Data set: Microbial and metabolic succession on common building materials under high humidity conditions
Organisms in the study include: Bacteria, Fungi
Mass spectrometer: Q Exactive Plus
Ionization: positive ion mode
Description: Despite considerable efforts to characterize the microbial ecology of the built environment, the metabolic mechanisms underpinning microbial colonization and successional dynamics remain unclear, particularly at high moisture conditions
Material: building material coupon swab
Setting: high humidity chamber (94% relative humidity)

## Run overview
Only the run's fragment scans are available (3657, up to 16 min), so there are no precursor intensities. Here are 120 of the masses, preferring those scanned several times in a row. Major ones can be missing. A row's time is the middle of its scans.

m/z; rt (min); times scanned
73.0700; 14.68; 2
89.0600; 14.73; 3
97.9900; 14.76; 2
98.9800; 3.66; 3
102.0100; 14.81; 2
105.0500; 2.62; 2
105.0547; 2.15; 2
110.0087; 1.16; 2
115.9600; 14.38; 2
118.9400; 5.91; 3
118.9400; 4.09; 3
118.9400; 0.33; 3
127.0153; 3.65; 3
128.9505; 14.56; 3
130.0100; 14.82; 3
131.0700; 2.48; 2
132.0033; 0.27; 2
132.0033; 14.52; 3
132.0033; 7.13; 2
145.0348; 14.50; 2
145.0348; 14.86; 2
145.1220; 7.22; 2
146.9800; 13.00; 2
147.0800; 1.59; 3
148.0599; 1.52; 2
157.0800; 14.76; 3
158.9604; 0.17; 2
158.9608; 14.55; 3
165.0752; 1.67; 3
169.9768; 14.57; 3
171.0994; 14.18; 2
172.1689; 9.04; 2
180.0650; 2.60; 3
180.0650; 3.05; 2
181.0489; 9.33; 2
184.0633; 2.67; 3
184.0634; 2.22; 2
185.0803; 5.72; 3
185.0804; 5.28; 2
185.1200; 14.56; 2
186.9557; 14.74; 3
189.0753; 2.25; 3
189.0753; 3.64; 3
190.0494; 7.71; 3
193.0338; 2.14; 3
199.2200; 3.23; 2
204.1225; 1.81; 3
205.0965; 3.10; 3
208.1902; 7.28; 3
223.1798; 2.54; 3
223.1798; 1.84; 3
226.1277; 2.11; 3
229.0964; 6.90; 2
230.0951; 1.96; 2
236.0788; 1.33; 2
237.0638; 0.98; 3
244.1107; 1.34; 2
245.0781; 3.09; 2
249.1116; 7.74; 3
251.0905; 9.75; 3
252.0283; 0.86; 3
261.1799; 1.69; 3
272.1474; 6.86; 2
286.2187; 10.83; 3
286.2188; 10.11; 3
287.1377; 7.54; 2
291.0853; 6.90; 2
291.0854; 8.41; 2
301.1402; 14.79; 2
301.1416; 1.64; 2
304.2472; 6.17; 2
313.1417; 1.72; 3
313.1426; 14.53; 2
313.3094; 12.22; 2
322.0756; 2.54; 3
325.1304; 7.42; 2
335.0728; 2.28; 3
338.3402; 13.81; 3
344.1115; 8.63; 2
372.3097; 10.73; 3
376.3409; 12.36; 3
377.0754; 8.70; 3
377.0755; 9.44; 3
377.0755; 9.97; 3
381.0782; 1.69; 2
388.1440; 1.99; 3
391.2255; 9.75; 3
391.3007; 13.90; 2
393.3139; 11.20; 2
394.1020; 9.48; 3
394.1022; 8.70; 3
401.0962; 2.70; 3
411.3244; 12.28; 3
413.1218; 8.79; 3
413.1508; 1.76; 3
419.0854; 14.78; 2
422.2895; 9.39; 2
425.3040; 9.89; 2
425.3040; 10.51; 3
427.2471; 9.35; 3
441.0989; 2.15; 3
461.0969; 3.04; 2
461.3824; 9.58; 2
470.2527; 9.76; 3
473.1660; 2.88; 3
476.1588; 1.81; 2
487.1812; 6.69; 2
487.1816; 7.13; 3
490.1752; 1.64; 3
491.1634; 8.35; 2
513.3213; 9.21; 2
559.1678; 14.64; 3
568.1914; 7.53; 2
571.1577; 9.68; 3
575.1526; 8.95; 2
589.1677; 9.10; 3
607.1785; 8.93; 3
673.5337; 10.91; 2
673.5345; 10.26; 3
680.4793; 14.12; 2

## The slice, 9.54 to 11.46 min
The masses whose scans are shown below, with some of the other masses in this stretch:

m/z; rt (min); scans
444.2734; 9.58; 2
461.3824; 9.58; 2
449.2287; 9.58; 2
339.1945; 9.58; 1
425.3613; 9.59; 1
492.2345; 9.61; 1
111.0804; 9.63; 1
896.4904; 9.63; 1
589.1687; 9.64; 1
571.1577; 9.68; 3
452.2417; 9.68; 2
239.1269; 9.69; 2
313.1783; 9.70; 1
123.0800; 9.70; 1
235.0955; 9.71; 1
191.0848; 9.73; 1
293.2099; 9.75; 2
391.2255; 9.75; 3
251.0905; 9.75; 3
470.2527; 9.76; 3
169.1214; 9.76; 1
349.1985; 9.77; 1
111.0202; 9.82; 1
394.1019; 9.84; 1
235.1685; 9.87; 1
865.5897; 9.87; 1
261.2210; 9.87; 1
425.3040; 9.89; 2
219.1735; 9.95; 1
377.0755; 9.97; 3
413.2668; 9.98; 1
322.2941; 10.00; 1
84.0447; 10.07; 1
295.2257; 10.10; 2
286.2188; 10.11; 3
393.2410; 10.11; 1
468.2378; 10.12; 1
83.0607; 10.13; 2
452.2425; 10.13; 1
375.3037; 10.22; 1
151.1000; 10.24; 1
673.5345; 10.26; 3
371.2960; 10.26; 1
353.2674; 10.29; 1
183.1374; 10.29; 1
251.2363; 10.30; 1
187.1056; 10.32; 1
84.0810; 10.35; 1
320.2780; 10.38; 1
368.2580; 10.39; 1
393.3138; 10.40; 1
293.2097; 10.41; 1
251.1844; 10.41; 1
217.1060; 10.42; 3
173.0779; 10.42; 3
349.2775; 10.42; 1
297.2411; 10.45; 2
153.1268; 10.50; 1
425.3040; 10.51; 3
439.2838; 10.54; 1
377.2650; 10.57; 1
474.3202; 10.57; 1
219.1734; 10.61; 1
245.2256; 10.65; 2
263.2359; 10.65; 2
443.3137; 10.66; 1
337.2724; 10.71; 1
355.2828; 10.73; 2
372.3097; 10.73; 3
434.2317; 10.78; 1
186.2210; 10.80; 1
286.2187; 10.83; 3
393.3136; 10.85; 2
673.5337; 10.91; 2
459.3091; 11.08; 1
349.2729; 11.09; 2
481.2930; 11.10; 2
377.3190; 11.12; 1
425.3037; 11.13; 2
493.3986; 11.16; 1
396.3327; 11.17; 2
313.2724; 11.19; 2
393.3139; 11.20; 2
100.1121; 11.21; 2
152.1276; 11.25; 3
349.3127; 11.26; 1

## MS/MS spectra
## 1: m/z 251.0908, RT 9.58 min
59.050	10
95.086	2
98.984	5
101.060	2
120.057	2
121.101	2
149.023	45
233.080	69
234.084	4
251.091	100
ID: Ion C13H15O5+, likely [M+H]+ of C13H14O5; structure open.
Candidates for C13H14O5 [M+H]+, with the chance of each: Citrinin, CC1=c2c(C)c(O)c(C(=O)O)c(O)c2=COC1C (0.29); 4-(1,3-benzodioxol-5-yl)-3,3-dimethyl-4-oxobutanoic acid, CC(C)(CC(=O)O)C(=O)c1ccc2c(c1)OCO2 (0.05); 4-(1,3-benzodioxol-5-yl)-2,3-dimethyl-4-oxobutanoic acid, CC(C(=O)O)C(C)C(=O)c1ccc2c(c1)OCO2 (0.05); 4-(1,3-benzodioxol-5-yl)-2,2-dimethyl-4-oxobutanoic acid, CC(C)(CC(=O)c1ccc2c(c1)OCO2)C(=O)O (0.05); not listed (0.56)
Annotated peaks: 59.050: C3H7O+; 149.023: C8H5O3+; 233.080: C13H13O4+; 251.091: C13H15O5+ (precursor)

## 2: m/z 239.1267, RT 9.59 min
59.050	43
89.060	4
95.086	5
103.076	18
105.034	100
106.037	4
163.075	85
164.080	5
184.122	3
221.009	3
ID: Ion C13H19O4+, likely [M+H]+ of C13H18O4; structure open.
Candidates for C13H18O4 [M+H]+, with the chance of each: 2-[2-(2-methoxyethoxy)ethoxy]-1-phenylethanone, COCCOCCOCC(=O)c1ccccc1 (0.14); 1-(2-hydroxypropoxy)propan-2-yl benzoate, CC(O)COCC(C)OC(=O)c1ccccc1 (0.09); not listed (0.77)
Annotated peaks: 59.050: C3H7O+; 95.086: C7H11+; 103.076: C5H11O2+; 105.034: C7H5O+; 163.075: C10H11O2+

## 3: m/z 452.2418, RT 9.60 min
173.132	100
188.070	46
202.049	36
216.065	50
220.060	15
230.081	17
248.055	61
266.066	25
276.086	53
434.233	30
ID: Best ion formula, uncertain: C27H34NO5+. This ion alone may not settle the call.
Annotated peaks: 173.132: C13H17+; 188.070: C11H10NO2+; 202.049: C11H8NO3+; 216.065: C12H10NO3+; 220.060: C11H10NO4+; 230.081: C13H12NO3+; 248.055: C12H10NO5+; 276.086: C14H14NO5+; 434.233: C27H32NO4+

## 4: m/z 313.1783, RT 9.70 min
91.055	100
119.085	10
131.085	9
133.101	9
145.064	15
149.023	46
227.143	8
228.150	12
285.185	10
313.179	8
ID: The ion is C20H25O3+.
Annotated peaks: 91.055: C7H7+; 119.085: C9H11+; 131.085: C10H11+; 133.101: C10H13+; 145.064: C10H9O+; 149.023: C8H5O3+; 227.143: C16H19O+; 228.150: C16H20O+•; 285.185: C19H25O2+; 313.179: C20H25O3+ (precursor)

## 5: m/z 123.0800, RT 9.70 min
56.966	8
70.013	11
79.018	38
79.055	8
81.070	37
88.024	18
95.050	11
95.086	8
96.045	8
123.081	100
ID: Ion C8H11O+, likely [M+H]+ of C8H10O; structure open.
Annotated peaks: 79.018: C5H3O+; 79.055: C6H7+; 81.070: C6H9+; 95.050: C6H7O+; 95.086: C7H11+; 123.081: C8H11O+ (precursor)

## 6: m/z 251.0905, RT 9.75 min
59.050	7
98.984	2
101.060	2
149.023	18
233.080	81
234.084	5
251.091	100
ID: Ion C13H15O5+, likely [M+H]+ of C13H14O5; structure open.
Candidates for C13H14O5 [M+H]+, with the chance of each: Citrinin, CC1=c2c(C)c(O)c(C(=O)O)c(O)c2=COC1C (0.29); 4-(1,3-benzodioxol-5-yl)-3,3-dimethyl-4-oxobutanoic acid, CC(C)(CC(=O)O)C(=O)c1ccc2c(c1)OCO2 (0.05); 4-(1,3-benzodioxol-5-yl)-2,3-dimethyl-4-oxobutanoic acid, CC(C(=O)O)C(C)C(=O)c1ccc2c(c1)OCO2 (0.05); 4-(1,3-benzodioxol-5-yl)-2,2-dimethyl-4-oxobutanoic acid, CC(C)(CC(=O)c1ccc2c(c1)OCO2)C(=O)O (0.05); not listed (0.56)
Annotated peaks: 59.050: C3H7O+; 149.023: C8H5O3+; 233.080: C13H13O4+; 251.091: C13H15O5+ (precursor)

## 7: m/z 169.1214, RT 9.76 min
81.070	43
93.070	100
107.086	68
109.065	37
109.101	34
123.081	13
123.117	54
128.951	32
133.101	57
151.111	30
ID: Ion C10H17O2+, likely [M+H]+ of C10H16O2; structure open.
Annotated peaks: 81.070: C6H9+; 93.070: C7H9+; 107.086: C8H11+; 109.065: C7H9O+; 109.101: C8H13+; 123.081: C8H11O+; 123.117: C9H15+; 133.101: C10H13+; 151.111: C10H15O+

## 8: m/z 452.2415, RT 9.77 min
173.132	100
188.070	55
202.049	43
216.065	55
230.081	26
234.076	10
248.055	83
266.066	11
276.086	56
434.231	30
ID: Best ion formula, uncertain: C27H34NO5+. This ion alone may not settle the call.
Annotated peaks: 173.132: C13H17+; 188.070: C11H10NO2+; 202.049: C11H8NO3+; 216.065: C12H10NO3+; 230.081: C13H12NO3+; 234.076: C12H12NO4+; 248.055: C12H10NO5+; 276.086: C14H14NO5+; 434.231: C27H32NO4+

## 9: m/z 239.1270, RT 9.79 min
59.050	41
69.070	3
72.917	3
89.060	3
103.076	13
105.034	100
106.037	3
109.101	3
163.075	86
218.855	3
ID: Ion C13H19O4+, likely [M+H]+ of C13H18O4; structure open.
Candidates for C13H18O4 [M+H]+, with the chance of each: 2-[2-(2-methoxyethoxy)ethoxy]-1-phenylethanone, COCCOCCOCC(=O)c1ccccc1 (0.14); 1-(2-hydroxypropoxy)propan-2-yl benzoate, CC(O)COCC(C)OC(=O)c1ccccc1 (0.09); not listed (0.77)
Annotated peaks: 59.050: C3H7O+; 103.076: C5H11O2+; 105.034: C7H5O+; 163.075: C10H11O2+

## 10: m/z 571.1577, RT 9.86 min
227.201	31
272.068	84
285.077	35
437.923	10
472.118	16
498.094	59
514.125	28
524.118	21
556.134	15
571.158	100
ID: Ion C32H27O10+, likely [M+H]+ of C32H26O10; structure open. Class: Naphthopyrans. This scan alone may not settle the call.
Candidates for C32H26O10 [M+H]+, with the chance of each: Aurasperone A, COc1cc(OC)c2c(O)c3c(=O)cc(C)oc3c(-c3c(OC)cc4cc5oc(C)cc(=O)c5c(O)c4c3OC)c2c1 (0.09); Rubasperone C, COc1cc(OC)c2c(c1)c(-c1c(OC)cc(OC)c3c(O)c4c(=O)cc(C)oc4cc13)c(O)c1c(=O)cc(C)oc12 (0.04); Nigerone, COc1cc(OC)c2c(O)c3c(=O)cc(C)oc3c(-c3c4cc(OC)cc(OC)c4c(O)c4c(=O)cc(C)oc34)c2c1 (0.04); COc1cc(OC)c2c(O)c3c(=O)cc(C)oc3cc2c1-c1c(OC)cc(OC)c2c(O)c3c(=O)cc(C)oc3cc12 (0.03); not listed (0.80)
Annotated peaks: 272.068: C15H12O5+•; 498.094: C28H18O9+•; 514.125: C29H22O9+•; 556.134: C31H24O10+•; 571.158: C32H27O10+ (precursor)

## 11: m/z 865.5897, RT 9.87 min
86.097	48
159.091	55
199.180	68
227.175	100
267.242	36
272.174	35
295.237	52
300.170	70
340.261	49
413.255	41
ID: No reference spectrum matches. No confident formula. Low-mass fragments fit 159.091 C10H11N2+, 86.097 C5H12N+.

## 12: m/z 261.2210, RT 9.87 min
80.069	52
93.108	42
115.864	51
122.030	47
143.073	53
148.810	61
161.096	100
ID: Best ion formula, uncertain: C18H29O+. Much of the strong signal is not assigned to this ion.

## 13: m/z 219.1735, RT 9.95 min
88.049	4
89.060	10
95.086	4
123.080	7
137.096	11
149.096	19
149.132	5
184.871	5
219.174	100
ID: The ion is C15H23O+.
Candidates for C15H22O [M+H]+, with the chance of each: Dehydrofukinone, CC(C)=C1CC2(C)C(=CC1=O)CCCC2C (0.20); CC1CC(=O)C=C2CC3C(CC21C)C3(C)C (0.09); CC1(C)CCCC2(C)C(C3CC3)=CC(=O)C12 (0.06); not listed (0.65)
Annotated peaks: 95.086: C7H11+; 123.080: C8H11O+; 137.096: C9H13O+; 149.096: C10H13O+; 149.132: C11H17+; 219.174: C15H23O+ (precursor)

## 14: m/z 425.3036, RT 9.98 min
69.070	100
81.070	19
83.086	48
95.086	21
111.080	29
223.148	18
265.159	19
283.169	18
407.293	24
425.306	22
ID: The ion is C28H41O3+.
Annotated peaks: 69.070: C5H9+; 81.070: C6H9+; 83.086: C6H11+; 95.086: C7H11+; 111.080: C7H11O+; 223.148: C17H19+; 265.159: C19H21O+; 283.169: C19H23O2+; 407.293: C28H39O2+; 425.306: C28H41O3+ (precursor)

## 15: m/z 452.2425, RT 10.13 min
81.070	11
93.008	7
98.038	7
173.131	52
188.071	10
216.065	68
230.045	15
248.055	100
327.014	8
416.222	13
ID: Best ion formula, uncertain: C27H34NO5+. This ion alone may not settle the call.
Annotated peaks: 81.070: C6H9+; 173.131: C13H17+; 188.071: C11H10NO2+; 216.065: C12H10NO3+; 230.045: C12H8NO4+; 248.055: C12H10NO5+; 416.222: C27H30NO3+

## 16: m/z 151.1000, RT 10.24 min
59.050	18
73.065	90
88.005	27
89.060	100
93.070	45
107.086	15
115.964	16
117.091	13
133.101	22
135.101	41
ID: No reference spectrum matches. No confident formula. Low-mass fragments fit 107.086 C8H11+, 93.070 C7H9+.

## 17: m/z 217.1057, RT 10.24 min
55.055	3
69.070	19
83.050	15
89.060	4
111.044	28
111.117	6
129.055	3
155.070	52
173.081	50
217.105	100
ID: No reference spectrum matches. Ranked ion formulas (unconfirmed): C10H17O5+, score 0.67. Top candidate: [M+H]+ of C10H16O5. Under C10H17O5+: fragments: 173.081 C8H13O4+, 155.070 C8H11O3+, 129.055 C6H9O3+, 111.117 C8H15+, 111.044 C6H7O2+, 89.060 C4H9O2+, 83.050 C5H7O+, 69.070 C5H9+, 55.055 C4H7+.

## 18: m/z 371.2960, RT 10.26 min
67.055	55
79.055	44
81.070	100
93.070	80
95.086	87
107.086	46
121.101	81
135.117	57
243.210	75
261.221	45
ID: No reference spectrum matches. No confident formula. Low-mass fragments fit 135.117 C10H15+, 121.101 C9H13+, 107.086 C8H11+, 95.086 C7H11+, 93.070 C7H9+, 81.070 C6H9+, 79.055 C6H7+, 67.055 C5H7+.

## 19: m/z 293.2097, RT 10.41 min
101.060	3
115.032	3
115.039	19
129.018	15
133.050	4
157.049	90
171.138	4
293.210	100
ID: The ion is C18H29O3+. This scan alone may not settle the call.

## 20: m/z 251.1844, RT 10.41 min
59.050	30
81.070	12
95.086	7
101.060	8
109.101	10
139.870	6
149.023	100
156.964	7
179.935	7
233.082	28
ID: Best ion formula, uncertain: C12H27O5+. This spectrum alone may not be enough to confirm it. Much of the strong signal is not assigned to this ion.

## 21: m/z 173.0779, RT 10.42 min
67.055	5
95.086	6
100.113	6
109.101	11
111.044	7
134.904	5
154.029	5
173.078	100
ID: The ion is C6H14NaO4+. This ion alone may not settle the call.

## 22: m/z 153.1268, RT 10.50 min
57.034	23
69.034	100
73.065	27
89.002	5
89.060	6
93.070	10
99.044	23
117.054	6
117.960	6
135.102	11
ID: The ion is C10H17O+. This scan alone may not settle the call.
Candidates for C10H16O [M+H]+, with the chance of each: Pulegone, CC(C)=C1CCC(C)CC1=O (0.12); 3-Methyl-5-propyl-2-cyclohexen-1-one, (R)-, CCCC1CC(=O)C=C(C)C1 (0.08); not listed (0.80)
Annotated peaks: 57.034: C3H5O+; 69.034: C4H5O+; 73.065: C4H9O+; 93.070: C7H9+

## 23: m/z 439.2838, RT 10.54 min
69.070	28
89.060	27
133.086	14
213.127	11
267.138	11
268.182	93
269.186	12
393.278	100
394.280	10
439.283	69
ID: Best ion formula, uncertain: C28H39O4+.
Annotated peaks: 69.070: C5H9+; 213.127: C15H17O+; 267.138: C18H19O2+; 268.182: C19H24O+•; 393.278: C27H37O2+; 439.283: C28H39O4+ (precursor)

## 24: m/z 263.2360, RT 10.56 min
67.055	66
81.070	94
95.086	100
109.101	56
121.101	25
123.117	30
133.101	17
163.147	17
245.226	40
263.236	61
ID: The ion is C18H31O+. Class: Fatty Acyls.
Annotated peaks: 67.055: C5H7+; 81.070: C6H9+; 95.086: C7H11+; 109.101: C8H13+; 121.101: C9H13+; 123.117: C9H15+; 133.101: C10H13+; 163.147: C12H19+; 245.226: C18H29+; 263.236: C18H31O+ (precursor)

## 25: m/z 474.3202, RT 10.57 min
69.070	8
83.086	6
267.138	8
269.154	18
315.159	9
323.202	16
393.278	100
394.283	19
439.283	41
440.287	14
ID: Best ion formula, uncertain: C28H44NO5+.
Candidates for C28H40O5 [M+NH4]+, with the chance of each: CC1=C(C)C(=O)OC(C(C)C2CCC3C4CC5OC56C(O)CCC(=O)C6(C)C4CCC23C)C1 (0.13); CC1CC(C(C)C2CCC3C4CC5OC56C(O)C=CC(=O)C6(C)C4CCC23C)OC(=O)C1C (0.03); not listed (0.84)
Annotated peaks: 69.070: C5H9+; 83.086: C6H11+; 269.154: C18H21O2+; 315.159: C19H23O4+; 393.278: C27H37O2+; 439.283: C28H39O4+

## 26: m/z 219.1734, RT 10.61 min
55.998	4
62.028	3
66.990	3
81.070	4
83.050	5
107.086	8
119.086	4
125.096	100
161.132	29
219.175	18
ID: The ion is C15H23O+.
Annotated peaks: 83.050: C5H7O+; 107.086: C8H11+; 119.086: C9H11+; 125.096: C8H13O+; 161.132: C12H17+; 219.175: C15H23O+ (precursor)

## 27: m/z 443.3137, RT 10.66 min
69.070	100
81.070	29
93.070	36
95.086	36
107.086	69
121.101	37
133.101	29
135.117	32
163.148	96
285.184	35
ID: The ion is C28H43O4+.
Annotated peaks: 69.070: C5H9+; 81.070: C6H9+; 93.070: C7H9+; 95.086: C7H11+; 107.086: C8H11+; 121.101: C9H13+; 133.101: C10H13+; 135.117: C10H15+; 163.148: C12H19+; 285.184: C19H25O2+

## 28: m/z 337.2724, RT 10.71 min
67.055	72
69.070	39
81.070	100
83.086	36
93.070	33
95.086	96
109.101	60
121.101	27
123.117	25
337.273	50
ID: The ion is C21H37O3+.
Annotated peaks: 67.055: C5H7+; 69.070: C5H9+; 81.070: C6H9+; 83.086: C6H11+; 93.070: C7H9+; 95.086: C7H11+; 109.101: C8H13+; 121.101: C9H13+; 123.117: C9H15+; 337.273: C21H37O3+ (precursor)

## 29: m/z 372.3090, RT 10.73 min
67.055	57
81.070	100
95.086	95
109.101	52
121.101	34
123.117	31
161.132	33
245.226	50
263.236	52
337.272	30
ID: MG 18:2, C21H38O4, [M+NH4]+ (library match). (monoacylglycerol).
Annotated peaks: 81.070: C6H9+; 95.086: C7H11+; 109.101: C8H13+; 121.101: C9H13+; 123.117: C9H15+; 161.132: C12H17+; 245.226: C18H29+; 263.236: C18H31O+; 337.272: C21H37O3+

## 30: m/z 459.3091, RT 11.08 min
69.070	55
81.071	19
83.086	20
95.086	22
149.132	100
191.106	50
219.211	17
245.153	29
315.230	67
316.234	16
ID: The ion is C28H43O5+. Class: Prenol lipids.
Annotated peaks: 69.070: C5H9+; 81.071: C6H9+; 83.086: C6H11+; 95.086: C7H11+; 149.132: C11H17+; 191.106: C12H15O2+; 219.211: C16H27+; 245.153: C16H21O2+; 315.230: C21H31O2+

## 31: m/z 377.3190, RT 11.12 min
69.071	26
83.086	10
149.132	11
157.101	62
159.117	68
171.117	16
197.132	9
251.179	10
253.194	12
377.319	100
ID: The ion is C28H41+.
Candidates for C28H44O2 [M+H-2H2O]+, with the chance of each: CC1=C(C=CC2=CCCC3(C)C2CCC3C(C)C=CC(C)C(C)C)CC(O)CC1O (0.06); CC(C)C(C)C=CC(C)C1CCC2C3=C(CCC21C)C1(C)CCC(O)CC1(O)C=C3 (in silico) (0.05); not listed (0.89)
Annotated peaks: 69.071: C5H9+; 83.086: C6H11+; 149.132: C11H17+; 157.101: C12H13+; 159.117: C12H15+; 171.117: C13H15+; 197.132: C15H17+; 251.179: C19H23+; 253.194: C19H25+; 377.319: C28H41+ (precursor)

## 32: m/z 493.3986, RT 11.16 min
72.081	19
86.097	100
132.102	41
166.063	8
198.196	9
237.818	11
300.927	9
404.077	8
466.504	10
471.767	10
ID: Best ion formula, uncertain: C29H53N2O4+.
Annotated peaks: 72.081: C4H10N+; 86.097: C5H12N+; 132.102: C6H14NO2+

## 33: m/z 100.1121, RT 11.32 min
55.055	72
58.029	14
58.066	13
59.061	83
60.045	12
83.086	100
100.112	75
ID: [M+H]+ of C6H13N, probably Cyclohexylamine, NC1CCCCC1. Class: Organonitrogen compounds.
Candidates for C6H13N [M+H]+, with the chance of each: Cyclohexylamine, NC1CCCCC1 (0.78); not listed (0.22)
Annotated peaks: 55.055: C4H7+; 58.066: C3H8N+; 83.086: C6H11+; 100.112: C6H14N+ (precursor)

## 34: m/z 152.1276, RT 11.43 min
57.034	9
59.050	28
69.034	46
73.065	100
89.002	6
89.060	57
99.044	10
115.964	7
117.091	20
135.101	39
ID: [M+NH4]+ of C6H14O3, probably 2-(2-Ethoxyethoxy)ethanol, CCOCCOCCO. Class: Organooxygen compounds.
Candidates for C6H14O3 [M+NH4]+, with the chance of each: 2-(2-Ethoxyethoxy)ethanol, CCOCCOCCO (0.78); not listed (0.22)
Annotated peaks: 57.034: C3H5O+; 59.050: C3H7O+; 69.034: C4H5O+; 73.065: C4H9O+; 89.060: C4H9O2+; 117.091: C6H13O2+; 135.101: C6H15O3+

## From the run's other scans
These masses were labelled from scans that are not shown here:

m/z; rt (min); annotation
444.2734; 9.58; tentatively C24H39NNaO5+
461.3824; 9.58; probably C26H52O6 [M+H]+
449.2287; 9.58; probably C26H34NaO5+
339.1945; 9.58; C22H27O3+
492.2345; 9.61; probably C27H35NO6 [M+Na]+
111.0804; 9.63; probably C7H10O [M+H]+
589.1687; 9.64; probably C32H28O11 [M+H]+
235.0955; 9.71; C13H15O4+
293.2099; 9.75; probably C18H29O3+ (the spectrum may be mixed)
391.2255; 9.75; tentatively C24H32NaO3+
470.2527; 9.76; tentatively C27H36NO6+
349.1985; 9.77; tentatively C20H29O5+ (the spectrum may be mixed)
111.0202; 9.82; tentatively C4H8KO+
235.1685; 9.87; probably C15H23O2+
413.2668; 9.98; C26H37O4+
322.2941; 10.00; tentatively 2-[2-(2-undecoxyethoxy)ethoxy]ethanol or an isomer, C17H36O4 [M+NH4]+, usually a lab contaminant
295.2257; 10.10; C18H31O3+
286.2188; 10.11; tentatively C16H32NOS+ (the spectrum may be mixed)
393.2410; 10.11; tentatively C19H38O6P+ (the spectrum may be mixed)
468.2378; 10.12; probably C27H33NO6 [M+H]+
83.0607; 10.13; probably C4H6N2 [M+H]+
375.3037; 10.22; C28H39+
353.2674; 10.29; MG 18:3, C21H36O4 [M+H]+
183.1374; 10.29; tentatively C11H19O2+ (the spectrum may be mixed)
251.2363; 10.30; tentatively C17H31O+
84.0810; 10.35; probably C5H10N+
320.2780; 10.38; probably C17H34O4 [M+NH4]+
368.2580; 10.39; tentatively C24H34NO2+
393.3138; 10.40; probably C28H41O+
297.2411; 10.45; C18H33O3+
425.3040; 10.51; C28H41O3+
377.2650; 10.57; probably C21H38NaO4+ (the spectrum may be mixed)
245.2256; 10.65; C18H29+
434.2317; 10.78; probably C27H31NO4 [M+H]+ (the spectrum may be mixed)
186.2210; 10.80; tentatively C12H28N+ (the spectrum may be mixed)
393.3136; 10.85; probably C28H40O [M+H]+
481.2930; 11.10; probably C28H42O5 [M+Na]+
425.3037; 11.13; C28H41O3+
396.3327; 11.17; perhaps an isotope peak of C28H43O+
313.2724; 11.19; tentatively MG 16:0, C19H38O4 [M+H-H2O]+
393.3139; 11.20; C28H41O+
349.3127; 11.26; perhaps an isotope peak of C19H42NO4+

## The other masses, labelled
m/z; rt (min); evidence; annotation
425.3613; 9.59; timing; probably [M+H-2H2O]+ of the molecule that gives 461.3824 (C26H52O6)
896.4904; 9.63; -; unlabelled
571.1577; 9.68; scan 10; probably C32H26O10 [M+H]+
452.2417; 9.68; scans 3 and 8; tentatively C27H34NO5+
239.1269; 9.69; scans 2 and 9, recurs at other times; probably C13H18O4 [M+H]+ (perhaps background, or a peak's tail)
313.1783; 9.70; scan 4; C20H25O3+
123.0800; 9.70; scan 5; probably C8H10O [M+H]+
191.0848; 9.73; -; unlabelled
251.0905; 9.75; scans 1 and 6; probably C13H14O5 [M+H]+
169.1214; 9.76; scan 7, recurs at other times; probably C10H16O2 [M+H]+ (perhaps background, or a peak's tail)
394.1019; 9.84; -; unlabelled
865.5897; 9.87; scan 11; unlabelled
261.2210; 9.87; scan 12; tentatively C18H29O+ (the spectrum may be mixed)
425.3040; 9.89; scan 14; C28H41O3+
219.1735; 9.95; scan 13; C15H23O+
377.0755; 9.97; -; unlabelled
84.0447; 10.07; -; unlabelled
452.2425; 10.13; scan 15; tentatively C27H34NO5+
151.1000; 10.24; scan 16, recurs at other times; unlabelled (perhaps background, or a peak's tail)
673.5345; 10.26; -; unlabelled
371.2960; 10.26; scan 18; unlabelled
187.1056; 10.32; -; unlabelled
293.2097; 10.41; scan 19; probably C18H29O3+
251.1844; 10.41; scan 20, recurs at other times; tentatively C12H27O5+ (the spectrum may be mixed) (perhaps background, or a peak's tail)
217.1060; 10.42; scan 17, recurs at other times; unlabelled (perhaps background, or a peak's tail)
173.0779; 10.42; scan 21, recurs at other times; probably C6H14NaO4+ (perhaps background, or a peak's tail)
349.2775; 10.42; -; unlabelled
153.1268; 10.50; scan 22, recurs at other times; probably C10H17O+ (perhaps background, or a peak's tail)
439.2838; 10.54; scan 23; tentatively C28H39O4+
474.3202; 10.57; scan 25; tentatively C28H44NO5+
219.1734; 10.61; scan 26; C15H23O+
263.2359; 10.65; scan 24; C18H31O+
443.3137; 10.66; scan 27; C28H43O4+
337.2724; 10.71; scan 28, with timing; probably [M+H-H2O]+ of the molecule that gives 372.3097 (putatively MG 18:2)
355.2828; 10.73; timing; probably [M+H]+ of the molecule that gives 372.3097 (putatively MG 18:2)
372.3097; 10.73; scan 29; putatively MG 18:2, C21H38O4 [M+NH4]+
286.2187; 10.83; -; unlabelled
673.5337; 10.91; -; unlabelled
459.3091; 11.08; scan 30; C28H43O5+
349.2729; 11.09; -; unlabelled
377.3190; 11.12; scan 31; C28H41+
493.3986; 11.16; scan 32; tentatively C29H53N2O4+
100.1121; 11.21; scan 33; likely Cyclohexylamine, C6H13N [M+H]+, usually a lab contaminant
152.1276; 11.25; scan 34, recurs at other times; likely 2-(2-Ethoxyethoxy)ethanol, C6H14O3 [M+NH4]+, usually a lab contaminant (perhaps background, or a peak's tail)

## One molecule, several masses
- At 9.58 min, 2 masses probably come from one molecule, C26H52O6: 461.3824 [M+H]+ and 425.3613 [M+H-2H2O]+.
- At 10.73 min, 3 masses probably come from one molecule, putatively MG 18:2 (C21H38O4): 372.3097 [M+NH4]+, 355.2828 [M+H]+ and 337.2724 [M+H-H2O]+.